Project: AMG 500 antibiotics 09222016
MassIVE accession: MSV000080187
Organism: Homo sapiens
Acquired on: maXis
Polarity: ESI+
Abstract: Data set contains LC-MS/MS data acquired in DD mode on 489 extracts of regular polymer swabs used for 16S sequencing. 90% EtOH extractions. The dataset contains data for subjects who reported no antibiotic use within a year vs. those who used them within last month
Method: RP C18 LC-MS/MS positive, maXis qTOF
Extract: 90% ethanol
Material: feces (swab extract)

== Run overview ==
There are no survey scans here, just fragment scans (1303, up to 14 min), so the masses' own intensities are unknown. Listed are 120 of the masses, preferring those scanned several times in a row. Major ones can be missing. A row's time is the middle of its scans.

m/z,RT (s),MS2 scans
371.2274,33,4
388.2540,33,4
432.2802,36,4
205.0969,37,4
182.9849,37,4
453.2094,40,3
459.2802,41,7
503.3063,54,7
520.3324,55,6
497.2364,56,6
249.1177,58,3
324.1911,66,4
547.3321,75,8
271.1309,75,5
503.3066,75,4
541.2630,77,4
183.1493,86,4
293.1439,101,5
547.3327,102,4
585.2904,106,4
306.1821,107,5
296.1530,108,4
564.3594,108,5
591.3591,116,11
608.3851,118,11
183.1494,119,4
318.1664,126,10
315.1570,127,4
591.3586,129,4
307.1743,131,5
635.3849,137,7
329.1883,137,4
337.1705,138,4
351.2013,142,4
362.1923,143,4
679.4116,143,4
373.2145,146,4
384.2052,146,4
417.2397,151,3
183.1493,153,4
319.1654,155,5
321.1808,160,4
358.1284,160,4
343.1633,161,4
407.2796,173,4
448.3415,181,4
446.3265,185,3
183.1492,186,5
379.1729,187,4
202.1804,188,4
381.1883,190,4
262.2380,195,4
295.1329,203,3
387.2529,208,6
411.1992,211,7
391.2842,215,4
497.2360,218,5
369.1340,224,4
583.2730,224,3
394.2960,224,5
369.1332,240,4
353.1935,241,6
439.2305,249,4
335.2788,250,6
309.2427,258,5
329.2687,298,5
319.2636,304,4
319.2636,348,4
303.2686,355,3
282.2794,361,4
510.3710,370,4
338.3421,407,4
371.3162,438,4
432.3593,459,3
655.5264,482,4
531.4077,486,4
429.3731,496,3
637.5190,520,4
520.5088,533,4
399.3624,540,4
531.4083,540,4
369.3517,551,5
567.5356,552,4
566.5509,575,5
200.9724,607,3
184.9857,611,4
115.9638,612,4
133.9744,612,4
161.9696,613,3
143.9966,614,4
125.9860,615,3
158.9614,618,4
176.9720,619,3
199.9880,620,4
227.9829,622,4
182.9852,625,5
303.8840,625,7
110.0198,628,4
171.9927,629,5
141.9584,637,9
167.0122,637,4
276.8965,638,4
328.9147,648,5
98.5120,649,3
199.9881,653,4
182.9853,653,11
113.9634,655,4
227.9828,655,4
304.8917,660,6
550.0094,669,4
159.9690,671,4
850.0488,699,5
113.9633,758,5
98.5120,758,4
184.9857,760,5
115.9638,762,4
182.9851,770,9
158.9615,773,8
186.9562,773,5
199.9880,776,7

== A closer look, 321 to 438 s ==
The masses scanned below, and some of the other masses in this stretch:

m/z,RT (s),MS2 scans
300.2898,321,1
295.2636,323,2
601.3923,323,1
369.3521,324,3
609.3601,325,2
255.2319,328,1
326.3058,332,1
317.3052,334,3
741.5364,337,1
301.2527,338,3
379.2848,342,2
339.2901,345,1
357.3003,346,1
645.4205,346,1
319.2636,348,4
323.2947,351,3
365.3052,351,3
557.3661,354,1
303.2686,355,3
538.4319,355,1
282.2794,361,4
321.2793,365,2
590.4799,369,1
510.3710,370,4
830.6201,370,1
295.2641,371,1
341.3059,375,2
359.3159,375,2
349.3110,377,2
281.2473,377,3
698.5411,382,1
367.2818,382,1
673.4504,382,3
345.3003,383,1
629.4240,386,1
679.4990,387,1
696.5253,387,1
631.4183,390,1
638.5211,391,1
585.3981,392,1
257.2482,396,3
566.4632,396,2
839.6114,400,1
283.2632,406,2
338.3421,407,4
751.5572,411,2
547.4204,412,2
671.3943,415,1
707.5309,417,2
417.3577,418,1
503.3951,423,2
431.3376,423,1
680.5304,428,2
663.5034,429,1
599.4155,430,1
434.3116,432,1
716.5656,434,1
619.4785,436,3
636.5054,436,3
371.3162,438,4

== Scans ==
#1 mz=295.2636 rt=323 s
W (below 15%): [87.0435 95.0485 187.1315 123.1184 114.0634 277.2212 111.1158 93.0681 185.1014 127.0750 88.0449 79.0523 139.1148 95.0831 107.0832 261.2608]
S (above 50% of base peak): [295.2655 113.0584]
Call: Fragments with one fitting formula: 111.1158 C8H15+, 87.0435 C4H7O2+. No formula scored well. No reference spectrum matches.

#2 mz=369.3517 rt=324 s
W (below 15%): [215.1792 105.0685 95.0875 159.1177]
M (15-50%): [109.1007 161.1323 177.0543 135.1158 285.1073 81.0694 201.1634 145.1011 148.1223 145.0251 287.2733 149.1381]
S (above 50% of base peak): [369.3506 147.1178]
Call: Composition C27H45+; not identified further. Class: Steroids and steroid derivatives.
Peaks:
81.0694: C6H9+
109.1007: C8H13+
135.1158: C10H15+
145.1011: C11H13+
147.1178: C11H15+
159.1177: C12H15+
161.1323: C12H17+
201.1634: C15H21+
215.1792: C16H23+
287.2733: C21H35+ loss of C6H10
369.3506: precursor

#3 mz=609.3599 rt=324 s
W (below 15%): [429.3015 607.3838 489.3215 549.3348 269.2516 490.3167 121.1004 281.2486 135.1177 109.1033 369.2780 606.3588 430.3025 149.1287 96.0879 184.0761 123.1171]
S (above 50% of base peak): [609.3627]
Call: Ion formula probably C33H53O10+. This scan alone may not settle the call.

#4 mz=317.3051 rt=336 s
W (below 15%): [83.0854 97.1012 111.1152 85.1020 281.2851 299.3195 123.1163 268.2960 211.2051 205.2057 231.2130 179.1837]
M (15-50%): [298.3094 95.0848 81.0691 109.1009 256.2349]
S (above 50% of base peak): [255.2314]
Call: C19H41O3+; most likely C19H40O3 as [M+H]+. No structure assigned.
Peaks:
81.0691: C6H9+
83.0854: C6H11+
85.1020: C6H13+
95.0848: C7H11+
97.1012: C7H13+
109.1009: C8H13+
123.1163: C9H15+
255.2314: C16H31O2+
281.2851: C19H37O+ loss of 2 H2O

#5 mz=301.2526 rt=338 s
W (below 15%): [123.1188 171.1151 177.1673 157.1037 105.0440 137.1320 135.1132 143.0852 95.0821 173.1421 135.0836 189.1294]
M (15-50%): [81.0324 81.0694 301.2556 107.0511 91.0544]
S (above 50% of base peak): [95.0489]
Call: Ion formula probably C21H33O+.
Peaks:
81.0694: C6H9+
91.0544: C7H7+
95.0489: C6H7O+
137.1320: C10H17+
143.0852: C11H11+
301.2556: precursor

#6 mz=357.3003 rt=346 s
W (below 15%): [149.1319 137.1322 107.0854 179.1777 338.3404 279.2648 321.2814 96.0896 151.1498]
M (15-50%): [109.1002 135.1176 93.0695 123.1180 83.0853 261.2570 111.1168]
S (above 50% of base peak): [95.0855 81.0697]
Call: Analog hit: Avocadene 2-acetate | C=CCCCCCCCCCCCC(O)CC(CO)OC(C)=O | [M+H]+ | delta +28.0313 | +C2H4. So [M+H]+ of C21H40O4. The formula is firmer than the structure.
Peaks:
81.0697: C6H9+
83.0853: C6H11+
93.0695: C7H9+
95.0855: C7H11+
107.0854: C8H11+
109.1002: C8H13+
111.1168: C8H15+
135.1176: C10H15+
137.1322: C10H17+
149.1319: C11H17+
261.2570: C19H33+

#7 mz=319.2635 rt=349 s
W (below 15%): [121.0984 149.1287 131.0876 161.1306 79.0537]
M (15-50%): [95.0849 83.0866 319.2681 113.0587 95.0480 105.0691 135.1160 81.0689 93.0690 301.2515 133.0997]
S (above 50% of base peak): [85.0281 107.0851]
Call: Composition C21H35O2+; not identified further.
Peaks:
79.0537: C6H7+
81.0689: C6H9+
85.0281: C4H5O2+
93.0690: C7H9+
95.0849: C7H11+
105.0691: C8H9+
107.0851: C8H11+
113.0587: C6H9O2+
135.1160: C10H15+
301.2515: C21H33O+ loss of H2O
Chance of each structure for C21H34O2 [M+H]+:
1-Hydroxy-2,5,12,15-heneicosatetraen-4-one, CCCCCC=CCC=CCCCCCC=CC(=O)C=CCO: 0.21
dehydroprobetaenone I, CCC(C)C1C(C)=CC2CC(C)CC(C)C2C1(C)C(=O)C=CO: 0.08
henicosa-12,15,18-triene-2,4-dione, CCC=CCC=CCC=CCCCCCCCC(=O)CC(C)=O: 0.04
not listed: 0.67

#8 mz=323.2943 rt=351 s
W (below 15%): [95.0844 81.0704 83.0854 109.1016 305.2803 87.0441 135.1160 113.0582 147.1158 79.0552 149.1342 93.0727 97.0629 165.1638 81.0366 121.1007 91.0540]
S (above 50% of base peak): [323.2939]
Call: Composition C21H39O2+; not identified further.

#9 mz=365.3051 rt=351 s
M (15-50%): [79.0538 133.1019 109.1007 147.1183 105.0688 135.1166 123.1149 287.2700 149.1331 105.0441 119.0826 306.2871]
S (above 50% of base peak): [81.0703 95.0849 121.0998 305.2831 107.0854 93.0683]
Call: Composition C23H41O3+; not identified further.
Peaks:
79.0538: C6H7+
81.0703: C6H9+
95.0849: C7H11+
105.0688: C8H9+
107.0854: C8H11+
109.1007: C8H13+
133.1019: C10H13+
135.1166: C10H15+
149.1331: C11H17+
305.2831: C21H37O+ loss of C2H4O2

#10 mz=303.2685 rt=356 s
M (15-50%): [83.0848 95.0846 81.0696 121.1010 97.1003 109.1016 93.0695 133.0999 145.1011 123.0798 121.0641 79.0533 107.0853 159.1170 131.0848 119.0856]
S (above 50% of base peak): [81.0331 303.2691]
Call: Composition C21H35O+; not identified further.
Peaks:
79.0533: C6H7+
81.0331: C5H5O+
81.0696: C6H9+
83.0848: C6H11+
93.0695: C7H9+
95.0846: C7H11+
97.1003: C7H13+
107.0853: C8H11+
109.1016: C8H13+
119.0856: C9H11+
121.0641: C8H9O+
121.1010: C9H13+
123.0798: C8H11O+
131.0848: C10H11+
145.1011: C11H13+
159.1170: C12H15+
303.2691: precursor
Chance of each structure for C21H34O [M+H]+:
2-[(8Z,11Z)-heptadeca-8,11-dienyl]furan, CCCCCC=CCC=CCCCCCCCc1ccco1: 0.11
not listed: 0.89

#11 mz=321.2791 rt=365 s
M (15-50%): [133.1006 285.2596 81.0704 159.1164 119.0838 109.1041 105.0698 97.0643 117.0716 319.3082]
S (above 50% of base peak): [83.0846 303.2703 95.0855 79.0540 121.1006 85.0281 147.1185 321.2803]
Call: C21H37O2+; most likely C21H36O2 as [M+H]+. No structure assigned.
Peaks:
79.0540: C6H7+
81.0704: C6H9+
83.0846: C6H11+
85.0281: C4H5O2+
95.0855: C7H11+
97.0643: C6H9O+
105.0698: C8H9+
121.1006: C9H13+
133.1006: C10H13+
159.1164: C12H15+
321.2803: precursor
Chance of each structure for C21H36O2 [M+H]+:
pregnanediol, CC(O)C1CCC2C3CCC4CC(O)CCC4(C)C3CCC12C: 0.20
1-hydroxyhenicosa-2,5,12-trien-4-one, CCCCCCCCC=CCCCCCC=CC(=O)C=CCO: 0.09
henicosa-12,15-diene-2,4-dione, CCCCCC=CCC=CCCCCCCCC(=O)CC(C)=O: 0.07
bolasterone m, CC1CC2CC(O)CCC2(C)C2CCC3(C)C(CCC3(C)O)C12: 0.06
not listed: 0.58

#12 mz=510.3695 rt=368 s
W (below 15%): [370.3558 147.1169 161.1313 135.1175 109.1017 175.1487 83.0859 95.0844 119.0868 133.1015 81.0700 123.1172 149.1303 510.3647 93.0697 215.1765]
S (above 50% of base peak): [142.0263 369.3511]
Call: Level 3: C29H52NO4P | [M+H]+ | CC(C)CCCC(C)C1CCC2C3CC=C4CC(OP(=O)(O)OCCN)CCC4(C)C3CCC12C or isomer.
Peaks:
81.0700: C6H9+
83.0859: C6H11+
93.0697: C7H9+
109.1017: C8H13+
123.1172: C9H15+
133.1015: C10H13+
135.1175: C10H15+
142.0263: C2H9NO4P+
147.1169: C11H15+
175.1487: C13H19+
369.3511: C27H45+
510.3647: precursor

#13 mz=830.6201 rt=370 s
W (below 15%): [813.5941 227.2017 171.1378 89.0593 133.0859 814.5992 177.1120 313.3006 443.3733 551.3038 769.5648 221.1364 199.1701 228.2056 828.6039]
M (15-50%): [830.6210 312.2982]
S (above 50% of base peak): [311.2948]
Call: C42H88NO14+; most likely C42H84O14 as [M+NH4]+. No structure assigned. Class: Fatty Acyls.
Peaks:
89.0593: C4H9O2+
133.0859: C6H13O3+
171.1378: C10H19O2+
227.2017: C14H27O2+
311.2948: C20H39O2+
813.5941: C42H85O14+ loss of NH3
830.6210: precursor
Chance of each structure for C42H84O14 [M+NH4]+:
CCCCCCCCCCCCCCCCCC(=O)OCCOCCOCCOCCOCCOCCOCCOCCOCCOCCOCCOCCO: 0.49
CC(CCC(C(=O)OCCOCCOCCOCCOCCOCCOCCOCCOCCOCCOCCOCCO)C(C)CC(C)(C)C)CC(C)(C)C: 0.03
not listed: 0.48

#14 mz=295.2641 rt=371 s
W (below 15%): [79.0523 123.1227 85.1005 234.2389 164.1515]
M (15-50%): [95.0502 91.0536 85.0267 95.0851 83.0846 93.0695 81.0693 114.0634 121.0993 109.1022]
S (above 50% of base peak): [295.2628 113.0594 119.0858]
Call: Ion formula probably C19H35O2+.
Peaks:
81.0693: C6H9+
83.0846: C6H11+
85.1005: C6H13+
91.0536: C7H7+
93.0695: C7H9+
95.0851: C7H11+
109.1022: C8H13+
113.0594: C6H9O2+
119.0858: C9H11+
295.2628: precursor

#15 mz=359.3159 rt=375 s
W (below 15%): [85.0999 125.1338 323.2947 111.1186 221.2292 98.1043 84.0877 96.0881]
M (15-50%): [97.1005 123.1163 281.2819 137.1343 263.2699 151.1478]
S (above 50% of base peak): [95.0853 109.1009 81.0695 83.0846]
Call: C21H43O4+; most likely C21H42O4 as [M+H]+. No structure assigned.
Peaks:
81.0695: C6H9+
83.0846: C6H11+
95.0853: C7H11+
97.1005: C7H13+
109.1009: C8H13+
123.1163: C9H15+
151.1478: C11H19+
323.2947: C21H39O2+ loss of 2 H2O
Chance of each structure for C21H42O4 [M+H]+:
CCCCCCCCCCCCCCCC(O)CC(O)COC(C)=O (in silico): 0.15
not listed: 0.85

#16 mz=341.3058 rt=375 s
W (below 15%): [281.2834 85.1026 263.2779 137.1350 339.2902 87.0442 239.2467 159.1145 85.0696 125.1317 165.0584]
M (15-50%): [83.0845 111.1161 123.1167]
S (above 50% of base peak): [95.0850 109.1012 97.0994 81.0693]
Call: Elutes with scan 15, and together they fit one molecule, C21H42O4, as [M+H]+ there and [M+H-H2O]+ here. That would make the ion C21H41O3+.
Peaks:
81.0693: C6H9+
83.0845: C6H11+
87.0442: C4H7O2+
95.0850: C7H11+
109.1012: C8H13+
111.1161: C8H15+
123.1167: C9H15+
125.1317: C9H17+
281.2834: C19H37O+ loss of C2H4O2

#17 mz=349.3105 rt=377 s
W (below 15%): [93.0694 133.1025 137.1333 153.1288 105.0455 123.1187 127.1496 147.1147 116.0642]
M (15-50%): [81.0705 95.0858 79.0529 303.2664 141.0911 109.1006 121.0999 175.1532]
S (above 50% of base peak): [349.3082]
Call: Ion formula probably C23H41O2+.

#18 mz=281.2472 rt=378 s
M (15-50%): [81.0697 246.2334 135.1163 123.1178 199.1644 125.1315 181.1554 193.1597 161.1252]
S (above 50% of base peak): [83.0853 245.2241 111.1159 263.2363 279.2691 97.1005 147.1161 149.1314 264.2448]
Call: Composition C18H33O2+; not identified further.
Peaks:
81.0697: C6H9+
83.0853: C6H11+
97.1005: C7H13+
111.1159: C8H15+
125.1315: C9H17+
135.1163: C10H15+
147.1161: C11H15+
149.1314: C11H17+
193.1597: C13H21O+ loss of C5H12O
246.2334: C18H30+•
263.2363: C18H31O+ loss of H2O

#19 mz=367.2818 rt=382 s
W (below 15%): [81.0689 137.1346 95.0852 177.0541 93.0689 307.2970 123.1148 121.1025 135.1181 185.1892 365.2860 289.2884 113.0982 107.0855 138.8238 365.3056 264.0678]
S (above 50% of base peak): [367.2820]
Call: Composition C20H40NaO4+; not identified further. This ion alone may not settle the call.

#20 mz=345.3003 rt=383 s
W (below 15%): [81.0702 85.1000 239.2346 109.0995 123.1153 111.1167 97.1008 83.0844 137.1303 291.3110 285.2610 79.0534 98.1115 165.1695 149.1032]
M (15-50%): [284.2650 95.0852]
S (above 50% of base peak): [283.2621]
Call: [M+H]+ of C20H40O4; a weak lead is 2-(2-hydroxyethoxy)ethyl hexadecanoate, CCCCCCCCCCCCCCCC(=O)OCCOCCO or something close to it. This scan alone may not settle the call.
Peaks:
81.0702: C6H9+
95.0852: C7H11+
97.1008: C7H13+
111.1167: C8H15+
283.2621: C18H35O2+ loss of C2H6O2

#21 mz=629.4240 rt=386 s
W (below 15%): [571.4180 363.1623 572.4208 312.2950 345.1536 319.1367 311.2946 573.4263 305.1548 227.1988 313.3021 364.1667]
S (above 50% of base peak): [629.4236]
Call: C32H62NaO10+; most likely C32H62O10 as [M+Na]+. No structure assigned.
Peaks:
311.2946: C20H39O2+
363.1623: C14H28NaO9+
629.4236: precursor
Chance of each structure for C32H62O10 [M+Na]+:
CCCCCCCCCCCCCCCCCC(=O)OCCOCCOCCOCCOCCOCCOCC(=O)O: 0.51
not listed: 0.49

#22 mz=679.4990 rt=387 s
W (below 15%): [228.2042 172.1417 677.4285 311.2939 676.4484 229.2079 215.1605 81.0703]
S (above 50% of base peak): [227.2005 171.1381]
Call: Likely CCCCCCCCCCCC(=O)OCCOCCOCCOCCOCCOCCOCCOCCOC(=O)CCCCCCC or a close isomer (C36H70O11, [M+H]+).
Peaks:
171.1381: C10H19O2+
227.2005: C14H27O2+
311.2939: C20H39O2+

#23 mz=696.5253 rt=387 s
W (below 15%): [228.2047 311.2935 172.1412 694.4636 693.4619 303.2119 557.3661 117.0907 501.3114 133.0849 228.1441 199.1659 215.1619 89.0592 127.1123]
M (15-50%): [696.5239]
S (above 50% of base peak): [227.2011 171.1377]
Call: Elutes with scan 22, and together they fit one molecule, C36H70O11, as [M+H]+ there and [M+NH4]+ here. [M+NH4]+ of C36H70O11; a weak lead is CCCCCCCCCCCC(=O)OCCOCCOCCOCCOCCOCCOCCOCCOC(=O)CCCCCCC or something close to it.
Peaks:
171.1377: C10H19O2+
227.2011: C14H27O2+
311.2935: C20H39O2+
696.5239: precursor

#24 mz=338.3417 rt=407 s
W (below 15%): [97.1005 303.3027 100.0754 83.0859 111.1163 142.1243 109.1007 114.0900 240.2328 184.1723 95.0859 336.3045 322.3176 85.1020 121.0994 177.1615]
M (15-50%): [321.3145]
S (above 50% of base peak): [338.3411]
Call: C22H44NO+; most likely C22H43NO as [M+H]+. No structure assigned. Class: Fatty Acyls.
Peaks:
83.0859: C6H11+
85.1020: C6H13+
95.0859: C7H11+
97.1005: C7H13+
100.0754: C5H10NO+
109.1007: C8H13+
111.1163: C8H15+
240.2328: C15H30NO+ loss of C7H14
303.3027: C22H39+ loss of H2O + NH3
321.3145: C22H41O+ loss of NH3
338.3411: precursor

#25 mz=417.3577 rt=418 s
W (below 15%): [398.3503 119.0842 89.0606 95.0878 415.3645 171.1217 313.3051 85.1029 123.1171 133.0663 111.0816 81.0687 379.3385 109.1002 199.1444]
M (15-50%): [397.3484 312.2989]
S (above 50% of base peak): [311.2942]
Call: C24H49O5+; most likely C24H48O5 as [M+H]+. No structure assigned. Class: Fatty Acyls.
Peaks:
311.2942: C20H39O2+
Chance of each structure for C24H48O5 [M+H]+:
2-[2-(2-hydroxyethoxy)ethoxy]ethyl octadecanoate, CCCCCCCCCCCCCCCCCC(=O)OCCOCCOCCO: 0.49
2-[2-(2-hydroxyethoxy)ethoxy]ethyl 16-methylheptadecanoate, CC(C)CCCCCCCCCCCCCCC(=O)OCCOCCOCCO: 0.20
not listed: 0.31

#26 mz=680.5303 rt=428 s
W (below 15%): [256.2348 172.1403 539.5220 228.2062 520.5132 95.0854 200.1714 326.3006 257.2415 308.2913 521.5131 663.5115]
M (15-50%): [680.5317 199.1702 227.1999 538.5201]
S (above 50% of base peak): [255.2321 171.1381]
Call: C36H74NO10+; most likely C36H70O10 as [M+NH4]+. No structure assigned.
Peaks:
171.1381: C10H19O2+
199.1702: C12H23O2+
227.1999: C14H27O2+
255.2321: C16H31O2+
538.5201: C34H68NO3+
680.5317: precursor
Chance of each structure for C36H70O10 [M+NH4]+:
CCCCCCCCCCCCCC(=O)OCCOCCOCCOCCOCCOCCOCCOC(=O)CCCCCCC (in silico): 0.20
not listed: 0.80

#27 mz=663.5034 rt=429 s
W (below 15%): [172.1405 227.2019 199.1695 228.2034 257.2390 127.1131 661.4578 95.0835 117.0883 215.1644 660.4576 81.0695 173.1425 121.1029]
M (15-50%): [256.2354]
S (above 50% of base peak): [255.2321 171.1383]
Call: Comes out with scan 26, and the two masses fit one molecule, C36H70O10, as [M+NH4]+ there and [M+H]+ here. That would make the ion C36H71O10+.
Peaks:
171.1383: C10H19O2+
199.1695: C12H23O2+
227.2019: C14H27O2+
255.2321: C16H31O2+

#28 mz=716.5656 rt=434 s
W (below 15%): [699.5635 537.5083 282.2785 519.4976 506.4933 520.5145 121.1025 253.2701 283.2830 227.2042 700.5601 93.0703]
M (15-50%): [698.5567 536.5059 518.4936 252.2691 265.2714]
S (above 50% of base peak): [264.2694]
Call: C40H78NO9+; most likely C40H77NO9 as [M+H]+. No structure assigned.
Peaks:
252.2691: C17H34N+
264.2694: C18H34N+
282.2785: C18H36NO+
518.4936: C34H64NO2+
536.5059: C34H66NO3+
698.5567: C40H76NO8+ loss of H2O

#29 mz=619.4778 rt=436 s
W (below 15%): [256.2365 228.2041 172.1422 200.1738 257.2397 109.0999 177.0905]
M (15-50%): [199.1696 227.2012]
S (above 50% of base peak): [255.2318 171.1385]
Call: Composition C34H67O9+; not identified further. This ion alone may not settle the call.
Peaks:
171.1385: C10H19O2+
199.1696: C12H23O2+
227.2012: C14H27O2+
255.2318: C16H31O2+

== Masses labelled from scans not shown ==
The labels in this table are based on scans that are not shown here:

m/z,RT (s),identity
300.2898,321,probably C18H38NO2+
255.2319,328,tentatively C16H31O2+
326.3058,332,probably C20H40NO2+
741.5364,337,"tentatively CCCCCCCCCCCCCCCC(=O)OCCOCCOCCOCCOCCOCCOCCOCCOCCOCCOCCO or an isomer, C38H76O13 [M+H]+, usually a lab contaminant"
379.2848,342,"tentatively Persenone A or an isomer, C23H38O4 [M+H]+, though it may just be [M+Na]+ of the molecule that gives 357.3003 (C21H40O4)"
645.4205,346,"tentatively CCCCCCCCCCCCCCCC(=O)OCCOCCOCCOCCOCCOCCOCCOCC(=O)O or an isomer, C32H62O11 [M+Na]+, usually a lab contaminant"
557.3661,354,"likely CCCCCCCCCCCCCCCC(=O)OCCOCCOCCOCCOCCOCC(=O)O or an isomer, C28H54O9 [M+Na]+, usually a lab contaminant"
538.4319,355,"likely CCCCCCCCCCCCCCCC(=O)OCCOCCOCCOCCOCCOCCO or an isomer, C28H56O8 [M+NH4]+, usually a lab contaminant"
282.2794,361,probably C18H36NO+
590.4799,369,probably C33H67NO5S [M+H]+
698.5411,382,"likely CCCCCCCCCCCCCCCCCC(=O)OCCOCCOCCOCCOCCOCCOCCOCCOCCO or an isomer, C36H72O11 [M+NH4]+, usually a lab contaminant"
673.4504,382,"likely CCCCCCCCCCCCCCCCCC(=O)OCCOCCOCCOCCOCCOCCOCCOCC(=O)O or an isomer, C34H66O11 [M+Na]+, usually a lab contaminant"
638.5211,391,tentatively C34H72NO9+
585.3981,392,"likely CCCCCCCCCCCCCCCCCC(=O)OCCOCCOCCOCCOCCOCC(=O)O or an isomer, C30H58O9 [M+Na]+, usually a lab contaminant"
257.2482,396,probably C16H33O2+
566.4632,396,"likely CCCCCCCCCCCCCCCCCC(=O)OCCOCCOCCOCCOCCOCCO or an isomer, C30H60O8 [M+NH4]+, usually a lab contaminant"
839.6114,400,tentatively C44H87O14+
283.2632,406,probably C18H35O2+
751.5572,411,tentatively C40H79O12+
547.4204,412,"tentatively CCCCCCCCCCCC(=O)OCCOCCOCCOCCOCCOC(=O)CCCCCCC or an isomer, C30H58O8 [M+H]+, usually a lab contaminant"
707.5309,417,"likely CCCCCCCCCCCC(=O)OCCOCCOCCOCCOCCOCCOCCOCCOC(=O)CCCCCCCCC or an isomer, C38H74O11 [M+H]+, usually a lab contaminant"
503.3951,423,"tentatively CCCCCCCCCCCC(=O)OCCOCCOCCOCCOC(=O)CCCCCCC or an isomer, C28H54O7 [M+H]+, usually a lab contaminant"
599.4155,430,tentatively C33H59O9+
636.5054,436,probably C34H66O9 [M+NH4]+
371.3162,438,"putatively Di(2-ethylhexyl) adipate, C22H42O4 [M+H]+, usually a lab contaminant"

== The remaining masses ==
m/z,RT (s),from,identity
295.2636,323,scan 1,unknown
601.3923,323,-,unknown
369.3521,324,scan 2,C27H45+
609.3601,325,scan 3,tentatively C33H53O10+
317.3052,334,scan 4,probably C19H40O3 [M+H]+
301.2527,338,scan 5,tentatively C21H33O+
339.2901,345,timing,probably [M+H-H2O]+ of the molecule that gives 357.3003 (C21H40O4)
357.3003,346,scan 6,probably C21H40O4 [M+H]+
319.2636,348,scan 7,C21H35O2+
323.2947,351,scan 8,probably C21H39O2+
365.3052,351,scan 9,C23H41O3+
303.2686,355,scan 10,C21H35O+
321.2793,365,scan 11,probably C21H36O2 [M+H]+
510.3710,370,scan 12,"tentatively CC(C)CCCC(C)C1CCC2C3CC=C4CC(OP(=O)(O)OCCN)CCC4(C)C3CCC12C or an isomer, C29H52NO4P [M+H]+"
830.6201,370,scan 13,probably C42H84O14 [M+NH4]+
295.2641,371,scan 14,tentatively C19H35O2+
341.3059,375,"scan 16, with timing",probably [M+H-H2O]+ of the molecule that gives 359.3159 (C21H42O4)
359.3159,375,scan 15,probably C21H42O4 [M+H]+
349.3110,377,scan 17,tentatively C23H41O2+
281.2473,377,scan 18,C18H33O2+
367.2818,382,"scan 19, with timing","probably [M+Na]+ of the molecule that gives 345.3003 (tentatively 2-(2-hydroxyethoxy)ethyl hexadecanoate or an isomer), usually a lab contaminant"
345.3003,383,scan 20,"tentatively 2-(2-hydroxyethoxy)ethyl hexadecanoate or an isomer, C20H40O4 [M+H]+, usually a lab contaminant"
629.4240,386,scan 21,probably C32H62O10 [M+Na]+
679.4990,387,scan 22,"likely CCCCCCCCCCCC(=O)OCCOCCOCCOCCOCCOCCOCCOCCOC(=O)CCCCCCC or an isomer, C36H70O11 [M+H]+, usually a lab contaminant"
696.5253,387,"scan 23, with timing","probably [M+NH4]+ of the molecule that gives 679.4990 (C36H70O11), usually a lab contaminant"
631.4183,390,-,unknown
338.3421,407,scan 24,probably C22H43NO [M+H]+
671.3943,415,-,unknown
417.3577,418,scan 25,probably C24H48O5 [M+H]+
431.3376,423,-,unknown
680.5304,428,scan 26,probably C36H70O10 [M+NH4]+
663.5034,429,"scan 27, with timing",probably [M+H]+ of the molecule that gives 680.5304 (C36H70O10)
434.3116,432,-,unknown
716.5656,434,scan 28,probably C40H77NO9 [M+H]+
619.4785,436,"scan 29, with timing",probably [M+H]+ of the molecule that gives 636.5054 (C34H66O9)

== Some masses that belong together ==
- At 346 s, 2 masses probably come from one molecule, C21H40O4: 357.3003 [M+H]+ and 339.2901 [M+H-H2O]+.
- At 375 s, 2 masses probably come from one molecule, C21H42O4: 359.3159 [M+H]+ and 341.3059 [M+H-H2O]+.
- At 383 s, 2 masses probably come from one molecule, tentatively 2-(2-hydroxyethoxy)ethyl hexadecanoate or an isomer (C20H40O4), usually a lab contaminant: 345.3003 [M+H]+ and 367.2818 [M+Na]+.
- At 387 s, 2 masses probably come from one molecule, likely CCCCCCCCCCCC(=O)OCCOCCOCCOCCOCCOCCOCCOCCOC(=O)CCCCCCC or an isomer (C36H70O11), usually a lab contaminant: 679.4990 [M+H]+ and 696.5253 [M+NH4]+.
- At 428 s, 2 masses probably come from one molecule, C36H70O10: 680.5304 [M+NH4]+ and 663.5034 [M+H]+.
- At 436 s, 2 masses probably come from one molecule, C34H66O9: 636.5054 [M+NH4]+ and 619.4785 [M+H]+.